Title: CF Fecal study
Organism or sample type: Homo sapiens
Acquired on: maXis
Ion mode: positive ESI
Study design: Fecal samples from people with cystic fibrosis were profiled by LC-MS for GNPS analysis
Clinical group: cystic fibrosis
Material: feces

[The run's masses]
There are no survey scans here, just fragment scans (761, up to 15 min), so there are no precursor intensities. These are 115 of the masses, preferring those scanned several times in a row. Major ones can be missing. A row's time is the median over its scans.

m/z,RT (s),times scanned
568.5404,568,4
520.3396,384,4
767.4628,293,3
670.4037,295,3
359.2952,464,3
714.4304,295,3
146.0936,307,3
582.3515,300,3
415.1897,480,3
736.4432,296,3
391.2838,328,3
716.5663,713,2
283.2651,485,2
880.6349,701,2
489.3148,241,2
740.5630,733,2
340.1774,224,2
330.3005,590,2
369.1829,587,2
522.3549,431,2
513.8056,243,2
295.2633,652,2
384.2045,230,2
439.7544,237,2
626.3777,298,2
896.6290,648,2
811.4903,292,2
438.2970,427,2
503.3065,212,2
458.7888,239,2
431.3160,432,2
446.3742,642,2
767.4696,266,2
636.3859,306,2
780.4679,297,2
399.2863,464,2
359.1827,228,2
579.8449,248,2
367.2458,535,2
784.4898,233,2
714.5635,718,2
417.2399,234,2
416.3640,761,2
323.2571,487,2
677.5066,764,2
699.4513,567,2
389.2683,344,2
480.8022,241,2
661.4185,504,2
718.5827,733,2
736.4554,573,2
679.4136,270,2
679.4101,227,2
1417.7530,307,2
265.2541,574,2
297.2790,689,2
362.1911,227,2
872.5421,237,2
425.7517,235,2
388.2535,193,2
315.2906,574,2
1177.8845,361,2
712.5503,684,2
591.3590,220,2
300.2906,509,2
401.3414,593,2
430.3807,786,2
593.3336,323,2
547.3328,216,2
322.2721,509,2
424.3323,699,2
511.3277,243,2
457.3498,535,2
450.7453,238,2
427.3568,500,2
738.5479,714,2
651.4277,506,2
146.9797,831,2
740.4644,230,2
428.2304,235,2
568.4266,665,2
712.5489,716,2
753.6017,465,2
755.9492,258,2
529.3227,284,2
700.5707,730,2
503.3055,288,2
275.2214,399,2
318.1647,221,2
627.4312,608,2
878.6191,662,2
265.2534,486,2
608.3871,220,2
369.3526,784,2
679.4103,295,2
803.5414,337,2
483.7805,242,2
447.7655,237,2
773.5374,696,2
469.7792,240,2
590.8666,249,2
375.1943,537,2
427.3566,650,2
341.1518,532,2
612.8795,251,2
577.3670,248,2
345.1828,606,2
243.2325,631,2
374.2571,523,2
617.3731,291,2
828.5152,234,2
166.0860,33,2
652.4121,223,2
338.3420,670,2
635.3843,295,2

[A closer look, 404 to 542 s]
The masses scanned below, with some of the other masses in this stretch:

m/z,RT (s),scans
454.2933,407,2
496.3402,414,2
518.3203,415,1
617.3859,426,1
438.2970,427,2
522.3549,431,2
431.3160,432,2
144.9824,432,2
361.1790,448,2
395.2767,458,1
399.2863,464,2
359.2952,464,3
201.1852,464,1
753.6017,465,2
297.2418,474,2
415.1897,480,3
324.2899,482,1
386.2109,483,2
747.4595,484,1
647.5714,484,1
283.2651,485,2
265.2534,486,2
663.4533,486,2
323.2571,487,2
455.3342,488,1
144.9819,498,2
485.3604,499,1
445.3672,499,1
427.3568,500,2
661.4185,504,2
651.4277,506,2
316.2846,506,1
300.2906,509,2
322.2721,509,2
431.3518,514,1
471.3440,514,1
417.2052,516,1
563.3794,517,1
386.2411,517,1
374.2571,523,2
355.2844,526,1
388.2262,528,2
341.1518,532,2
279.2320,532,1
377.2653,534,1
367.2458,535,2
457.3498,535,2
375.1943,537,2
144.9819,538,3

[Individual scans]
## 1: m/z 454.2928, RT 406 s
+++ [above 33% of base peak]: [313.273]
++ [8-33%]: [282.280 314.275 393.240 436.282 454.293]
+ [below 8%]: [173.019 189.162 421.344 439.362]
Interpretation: Lipid: LPE 16:0 (C21H44NO7P, [M+H]+). Branching and the place of the chain on the backbone are not determined.
Peaks:
  m/z 189.162 C14H21+
  m/z 282.280 C18H36NO+
  m/z 313.273 C19H37O3+
  m/z 393.240 C19H38O6P+ (C2H7NO lost)
  m/z 436.282 C21H43NO6P+ (H2O lost)
  m/z 454.293 C21H45NO7P+ (precursor)

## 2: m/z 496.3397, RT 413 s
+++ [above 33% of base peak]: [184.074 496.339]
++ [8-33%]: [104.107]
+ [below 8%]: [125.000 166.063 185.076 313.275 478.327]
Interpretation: Fragments are those of a lysophosphatidylcholine. Mass fits LPC 16:0, C24H50NO7P, as [M+H]+.
Peaks:
  m/z 104.107 C5H14NO+
  m/z 125.000 C2H6O4P+
  m/z 166.063 C5H13NO3P+
  m/z 184.074 C5H15NO4P+
  m/z 313.275 C19H37O3+
  m/z 478.327 C24H49NO6P+ (H2O lost)
  m/z 496.339 C24H51NO7P+ (precursor)

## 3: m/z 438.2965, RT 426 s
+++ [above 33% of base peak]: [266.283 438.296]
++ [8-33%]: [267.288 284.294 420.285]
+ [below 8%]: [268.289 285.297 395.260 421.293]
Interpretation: C21H45NO6P+; most likely C21H44NO6P as [M+H]+. No structure assigned. Class: Glycerophospholipids.
Peaks:
  m/z 266.283 C18H36N+
  m/z 284.294 C18H38NO+
  m/z 420.285 C21H43NO5P+ (H2O lost)
  m/z 438.296 C21H45NO6P+ (precursor)

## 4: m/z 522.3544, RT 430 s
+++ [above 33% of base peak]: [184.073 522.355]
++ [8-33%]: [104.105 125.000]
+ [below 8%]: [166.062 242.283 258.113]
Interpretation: LPC 18:1, C26H52NO7P, [M+H]+ (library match). Double-bond position and branching are not determined.
Peaks:
  m/z 125.000 C2H6O4P+
  m/z 166.062 C5H13NO3P+
  m/z 184.073 C5H15NO4P+
  m/z 522.355 C26H53NO7P+ (precursor)

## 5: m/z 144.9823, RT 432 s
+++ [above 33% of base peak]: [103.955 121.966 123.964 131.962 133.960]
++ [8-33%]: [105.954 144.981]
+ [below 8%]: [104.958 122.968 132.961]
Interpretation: Reads as inorganic or metal-containing ion.

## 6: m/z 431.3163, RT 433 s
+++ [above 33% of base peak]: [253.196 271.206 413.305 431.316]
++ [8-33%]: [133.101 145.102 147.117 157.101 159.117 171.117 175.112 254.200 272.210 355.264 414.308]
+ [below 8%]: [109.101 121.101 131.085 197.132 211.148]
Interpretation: Ion formula C27H43O4+; adduct and structure open.
Peaks:
  m/z 109.101 C8H13+
  m/z 121.101 C9H13+
  m/z 131.085 C10H11+
  m/z 145.102 C11H13+
  m/z 147.117 C11H15+
  m/z 157.101 C12H13+
  m/z 159.117 C12H15+
  m/z 171.117 C13H15+
  m/z 175.112 C12H15O+
  m/z 197.132 C15H17+
  m/z 211.148 C16H19+
  m/z 253.196 C19H25+
  m/z 271.206 C19H27O+
  m/z 355.264 C24H35O2+ (C3H8O2 lost)
  m/z 413.305 C27H41O3+ (H2O lost)
  m/z 431.316 C27H43O4+ (precursor)

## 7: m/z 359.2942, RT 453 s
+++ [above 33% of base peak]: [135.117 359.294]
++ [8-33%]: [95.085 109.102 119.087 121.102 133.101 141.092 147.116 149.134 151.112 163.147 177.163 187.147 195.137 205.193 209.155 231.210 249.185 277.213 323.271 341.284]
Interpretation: Ion formula C24H39O2+; adduct and structure open. Class: Steroids and steroid derivatives.
Peaks:
  m/z 95.085 C7H11+
  m/z 109.102 C8H13+
  m/z 121.102 C9H13+
  m/z 135.117 C10H15+
  m/z 141.092 C8H13O2+
  m/z 147.116 C11H15+
  m/z 151.112 C10H15O+
  m/z 163.147 C12H19+
  m/z 177.163 C13H21+
  m/z 187.147 C14H19+
  m/z 195.137 C12H19O2+
  m/z 209.155 C13H21O2+
  m/z 231.210 C17H27+
  m/z 249.185 C16H25O2+
  m/z 323.271 C24H35+ (2 H2O lost)
  m/z 341.284 C24H37O+ (H2O lost)
  m/z 359.294 C24H39O2+ (precursor)

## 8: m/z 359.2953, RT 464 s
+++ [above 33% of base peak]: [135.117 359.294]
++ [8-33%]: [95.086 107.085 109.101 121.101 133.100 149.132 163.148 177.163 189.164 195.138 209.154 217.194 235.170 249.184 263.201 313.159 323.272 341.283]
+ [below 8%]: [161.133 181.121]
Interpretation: Ion formula C24H39O2+; adduct and structure open. Class: Steroids and steroid derivatives.
Peaks:
  m/z 95.086 C7H11+
  m/z 107.085 C8H11+
  m/z 109.101 C8H13+
  m/z 121.101 C9H13+
  m/z 135.117 C10H15+
  m/z 149.132 C11H17+
  m/z 161.133 C12H17+
  m/z 163.148 C12H19+
  m/z 177.163 C13H21+
  m/z 181.121 C11H17O2+
  m/z 189.164 C14H21+
  m/z 195.138 C12H19O2+
  m/z 209.154 C13H21O2+
  m/z 217.194 C16H25+
  m/z 235.170 C15H23O2+
  m/z 249.184 C16H25O2+
  m/z 263.201 C17H27O2+ (C7H12 lost)
  m/z 323.272 C24H35+ (2 H2O lost)
  m/z 341.283 C24H37O+ (H2O lost)
  m/z 359.294 C24H39O2+ (precursor)

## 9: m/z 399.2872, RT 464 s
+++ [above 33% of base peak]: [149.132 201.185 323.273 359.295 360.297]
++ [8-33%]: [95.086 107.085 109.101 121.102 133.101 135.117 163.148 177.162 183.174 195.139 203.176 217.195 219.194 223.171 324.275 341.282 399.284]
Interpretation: [M+Na]+ of C24H40O3. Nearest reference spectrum Lithocholic acid, CC(CCC(=O)O)C1CCC2C3CCC4CC(O)CCC4(C)C3CCC12C; the fit is partial, so an isomer is as likely. Belongs to Lipids and lipid-like molecules / Steroids and steroid derivatives.
Peaks:
  m/z 95.086 C7H11+
  m/z 107.085 C8H11+
  m/z 109.101 C8H13+
  m/z 121.102 C9H13+
  m/z 135.117 C10H15+
  m/z 149.132 C11H17+
  m/z 163.148 C12H19+
  m/z 195.139 C12H19O2+
  m/z 217.195 C16H25+

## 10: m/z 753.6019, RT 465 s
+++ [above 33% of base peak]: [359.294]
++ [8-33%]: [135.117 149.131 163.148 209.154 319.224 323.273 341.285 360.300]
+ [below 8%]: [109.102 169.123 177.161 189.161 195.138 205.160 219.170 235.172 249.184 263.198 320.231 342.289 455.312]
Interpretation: Elutes with scan 9, and together they fit one molecule, C24H40O3, as [M+Na]+ there and [2M+H]+ here. The ion is then C48H81O6+.
Peaks:
  m/z 109.102 C8H13+
  m/z 135.117 C10H15+
  m/z 149.131 C11H17+
  m/z 163.148 C12H19+
  m/z 169.123 C10H17O2+
  m/z 195.138 C12H19O2+
  m/z 205.160 C14H21O+
  m/z 209.154 C13H21O2+
  m/z 249.184 C16H25O2+
  m/z 323.273 C24H35+
  m/z 341.285 C24H37O+
  m/z 359.294 C24H39O2+
  m/z 455.312 C29H43O4+

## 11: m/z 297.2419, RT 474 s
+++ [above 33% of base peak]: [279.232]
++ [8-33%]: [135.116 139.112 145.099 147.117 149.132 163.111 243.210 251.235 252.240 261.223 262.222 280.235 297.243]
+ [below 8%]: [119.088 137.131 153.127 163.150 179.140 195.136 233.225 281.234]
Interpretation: C18H33O3+; most likely C18H32O3 as [M+H]+. No structure assigned.
Peaks:
  m/z 135.116 C10H15+
  m/z 139.112 C9H15O+
  m/z 147.117 C11H15+
  m/z 149.132 C11H17+
  m/z 153.127 C10H17O+
  m/z 163.111 C11H15O+
  m/z 195.136 C12H19O2+
  m/z 233.225 C17H29+ (CH2O2 + H2O lost)
  m/z 243.210 C18H27+ (3 H2O lost)
  m/z 251.235 C17H31O+ (CH2O2 lost)
  m/z 261.223 C18H29O+ (2 H2O lost)
  m/z 279.232 C18H31O2+ (H2O lost)
  m/z 297.243 C18H33O3+ (precursor)

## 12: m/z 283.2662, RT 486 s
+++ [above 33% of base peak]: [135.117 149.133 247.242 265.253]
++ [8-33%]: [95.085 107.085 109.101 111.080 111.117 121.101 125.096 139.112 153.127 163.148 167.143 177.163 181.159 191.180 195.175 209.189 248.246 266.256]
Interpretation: Ion formula C18H35O2+; adduct and structure open.
Peaks:
  m/z 95.085 C7H11+
  m/z 107.085 C8H11+
  m/z 109.101 C8H13+
  m/z 111.080 C7H11O+
  m/z 111.117 C8H15+
  m/z 121.101 C9H13+
  m/z 125.096 C8H13O+
  m/z 135.117 C10H15+
  m/z 139.112 C9H15O+
  m/z 149.133 C11H17+
  m/z 153.127 C10H17O+
  m/z 167.143 C11H19O+
  m/z 181.159 C12H21O+
  m/z 195.175 C13H23O+ (C5H12O lost)
  m/z 209.189 C14H25O+ (C4H10O lost)
  m/z 247.242 C18H31+ (2 H2O lost)
  m/z 265.253 C18H33O+ (H2O lost)

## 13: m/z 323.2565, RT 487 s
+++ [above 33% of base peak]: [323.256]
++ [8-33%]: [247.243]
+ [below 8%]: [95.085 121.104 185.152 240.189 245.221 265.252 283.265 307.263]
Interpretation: Ion formula probably C20H35O3+. This scan alone may not settle the call.
Peaks:
  m/z 95.085 C7H11+
  m/z 185.152 C11H21O2+
  m/z 247.243 C18H31+ (C2H4O3 lost)
  m/z 265.252 C18H33O+ (C2H2O2 lost)
  m/z 323.256 C20H35O3+ (precursor)

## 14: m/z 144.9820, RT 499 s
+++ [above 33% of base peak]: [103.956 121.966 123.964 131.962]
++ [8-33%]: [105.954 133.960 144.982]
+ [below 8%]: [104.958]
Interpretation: Reads as inorganic or metal-containing ion.

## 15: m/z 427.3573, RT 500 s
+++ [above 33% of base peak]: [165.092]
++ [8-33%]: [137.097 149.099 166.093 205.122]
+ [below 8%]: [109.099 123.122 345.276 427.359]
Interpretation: Ion formula C29H47O2+; adduct and structure open. Class: Prenol lipids.
Peaks:
  m/z 137.097 C9H13O+
  m/z 165.092 C10H13O2+
  m/z 205.122 C13H17O2+
  m/z 345.276 C23H37O2+ (C6H10 lost)
  m/z 427.359 C29H47O2+ (precursor)
Possible structures for C29H46O2 [M+H]+ (probability):
  37% CC(C)=CCCC(C)=CCCC(C)CCCC1(C)CCc2c(C)c(O)c(C)c(C)c2O1
  6% CC(C)=CCCC(C)=CCCC(C)=CCCC(C)CCc1c(C)c(O)c(C)c(C)c1O
  57% something else

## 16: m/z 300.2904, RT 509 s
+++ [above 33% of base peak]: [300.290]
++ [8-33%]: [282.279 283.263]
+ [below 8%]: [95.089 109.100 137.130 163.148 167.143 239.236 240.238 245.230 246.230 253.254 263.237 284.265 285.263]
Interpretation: [M+H]+ of C18H37NO2; a weak lead is Palmitoylethanolamide, CCCCCCCCCCCCCCCC(=O)NCCO or something close to it. This scan alone may not settle the call.
Peaks:
  m/z 109.100 C8H13+
  m/z 163.148 C12H19+
  m/z 239.236 C16H31O+ (C2H7NO lost)
  m/z 253.254 C17H33O+ (CH5NO lost)
  m/z 282.279 C18H36NO+ (H2O lost)
  m/z 283.263 C18H35O2+ (NH3 lost)
  m/z 300.290 C18H38NO2+ (precursor)
Possible structures for C18H37NO2 [M+H]+ (probability):
  42% Palmitoylethanolamide, CCCCCCCCCCCCCCCC(=O)NCCO
  58% something else

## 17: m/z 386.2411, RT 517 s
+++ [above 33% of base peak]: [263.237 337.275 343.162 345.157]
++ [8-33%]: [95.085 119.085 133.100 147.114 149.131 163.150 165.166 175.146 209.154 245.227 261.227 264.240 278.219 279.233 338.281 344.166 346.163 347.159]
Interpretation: Small ions: 119.085 C9H11+.

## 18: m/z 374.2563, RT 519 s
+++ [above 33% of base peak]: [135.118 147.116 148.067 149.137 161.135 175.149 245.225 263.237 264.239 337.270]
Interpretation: Ion formula probably C25H32N3+.

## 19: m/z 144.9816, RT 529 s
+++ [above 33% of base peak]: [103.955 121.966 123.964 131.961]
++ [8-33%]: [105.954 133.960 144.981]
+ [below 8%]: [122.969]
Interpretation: Reads as inorganic or metal-containing ion.

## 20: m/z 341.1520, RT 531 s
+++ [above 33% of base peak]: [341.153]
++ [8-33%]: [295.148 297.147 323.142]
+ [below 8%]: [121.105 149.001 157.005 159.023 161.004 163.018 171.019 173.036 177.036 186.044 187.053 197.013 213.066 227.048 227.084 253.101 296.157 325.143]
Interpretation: Ion formula probably C18H26ClO4+. This scan alone may not settle the call.

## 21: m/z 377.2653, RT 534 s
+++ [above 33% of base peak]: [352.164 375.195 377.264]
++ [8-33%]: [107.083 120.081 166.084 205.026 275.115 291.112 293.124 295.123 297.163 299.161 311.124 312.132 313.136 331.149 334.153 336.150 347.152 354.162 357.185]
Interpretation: Small ions: 120.081 C8H10N+.

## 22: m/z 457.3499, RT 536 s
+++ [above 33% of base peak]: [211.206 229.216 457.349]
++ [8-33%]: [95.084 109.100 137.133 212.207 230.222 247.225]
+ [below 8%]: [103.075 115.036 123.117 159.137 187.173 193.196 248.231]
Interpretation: Small ions: 137.133 C10H17+, 123.117 C9H15+. Candidate ion formulas, none certain: C26H49O6+ 0.18.

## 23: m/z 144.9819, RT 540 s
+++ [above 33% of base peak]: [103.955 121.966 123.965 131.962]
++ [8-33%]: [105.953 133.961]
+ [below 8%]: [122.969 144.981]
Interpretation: Reads as inorganic or metal-containing ion.

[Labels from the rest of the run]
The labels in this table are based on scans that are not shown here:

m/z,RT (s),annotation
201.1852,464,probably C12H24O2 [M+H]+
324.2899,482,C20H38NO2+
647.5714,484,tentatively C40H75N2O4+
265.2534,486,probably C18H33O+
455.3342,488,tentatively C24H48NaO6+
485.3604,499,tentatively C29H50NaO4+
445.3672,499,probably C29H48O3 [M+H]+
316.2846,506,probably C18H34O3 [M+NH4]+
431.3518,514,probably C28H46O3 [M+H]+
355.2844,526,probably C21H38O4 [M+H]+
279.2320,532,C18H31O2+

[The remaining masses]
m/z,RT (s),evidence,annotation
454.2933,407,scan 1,"LPE 16:0, C21H44NO7P [M+H]+"
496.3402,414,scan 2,"LPC 16:0, C24H50NO7P [M+H]+"
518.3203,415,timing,probably [M+Na]+ of the molecule that gives 496.3402 (LPC 16:0)
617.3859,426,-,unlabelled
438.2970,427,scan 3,probably C21H44NO6P [M+H]+
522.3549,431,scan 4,"putatively LPC 18:1, C26H52NO7P [M+H]+"
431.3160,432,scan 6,C27H43O4+
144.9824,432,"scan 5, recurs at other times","probably an inorganic or metal-containing ion (perhaps background, or a peak's tail)"
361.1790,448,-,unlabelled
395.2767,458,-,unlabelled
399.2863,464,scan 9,"tentatively Lithocholic acid or an isomer, C24H40O3 [M+Na]+"
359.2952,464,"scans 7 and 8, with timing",probably [M+H-H2O]+ of the molecule that gives 399.2863 (tentatively Lithocholic acid or an isomer)
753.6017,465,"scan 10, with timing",probably [2M+H]+ of the molecule that gives 399.2863 (tentatively Lithocholic acid or an isomer)
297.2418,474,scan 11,probably C18H32O3 [M+H]+
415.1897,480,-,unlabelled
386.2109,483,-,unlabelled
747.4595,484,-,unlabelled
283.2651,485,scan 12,C18H35O2+
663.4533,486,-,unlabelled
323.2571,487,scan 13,tentatively C20H35O3+
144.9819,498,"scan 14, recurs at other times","probably an inorganic or metal-containing ion (perhaps background, or a peak's tail)"
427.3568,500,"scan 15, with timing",probably [M+H-H2O]+ of the molecule that gives 445.3672 (C29H48O3)
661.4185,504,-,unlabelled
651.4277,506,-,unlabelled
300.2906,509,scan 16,"tentatively Palmitoylethanolamide or an isomer, C18H37NO2 [M+H]+"
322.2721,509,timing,probably [M+Na]+ of the molecule that gives 300.2906 (tentatively Palmitoylethanolamide or an isomer)
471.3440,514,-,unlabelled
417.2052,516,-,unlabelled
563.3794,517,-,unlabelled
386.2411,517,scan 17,unlabelled
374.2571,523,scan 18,tentatively C25H32N3+
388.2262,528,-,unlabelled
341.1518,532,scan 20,tentatively C18H26ClO4+
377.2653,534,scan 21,unlabelled
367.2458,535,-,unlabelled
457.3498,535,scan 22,unlabelled
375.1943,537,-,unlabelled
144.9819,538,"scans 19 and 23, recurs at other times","probably an inorganic or metal-containing ion (perhaps background, or a peak's tail)"

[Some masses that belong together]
- At 414 s, 2 masses probably come from one molecule, LPC 16:0 (C24H50NO7P): 496.3402 [M+H]+ and 518.3203 [M+Na]+.
- At 464 s, 3 masses probably come from one molecule, tentatively Lithocholic acid or an isomer (C24H40O3): 399.2863 [M+Na]+, 359.2952 [M+H-H2O]+ and 753.6017 [2M+H]+.
- At 499 s, 2 masses probably come from one molecule, C29H48O3: 445.3672 [M+H]+ and 427.3568 [M+H-H2O]+.
- At 509 s, 2 masses probably come from one molecule, tentatively Palmitoylethanolamide or an isomer (C18H37NO2): 300.2906 [M+H]+ and 322.2721 [M+Na]+.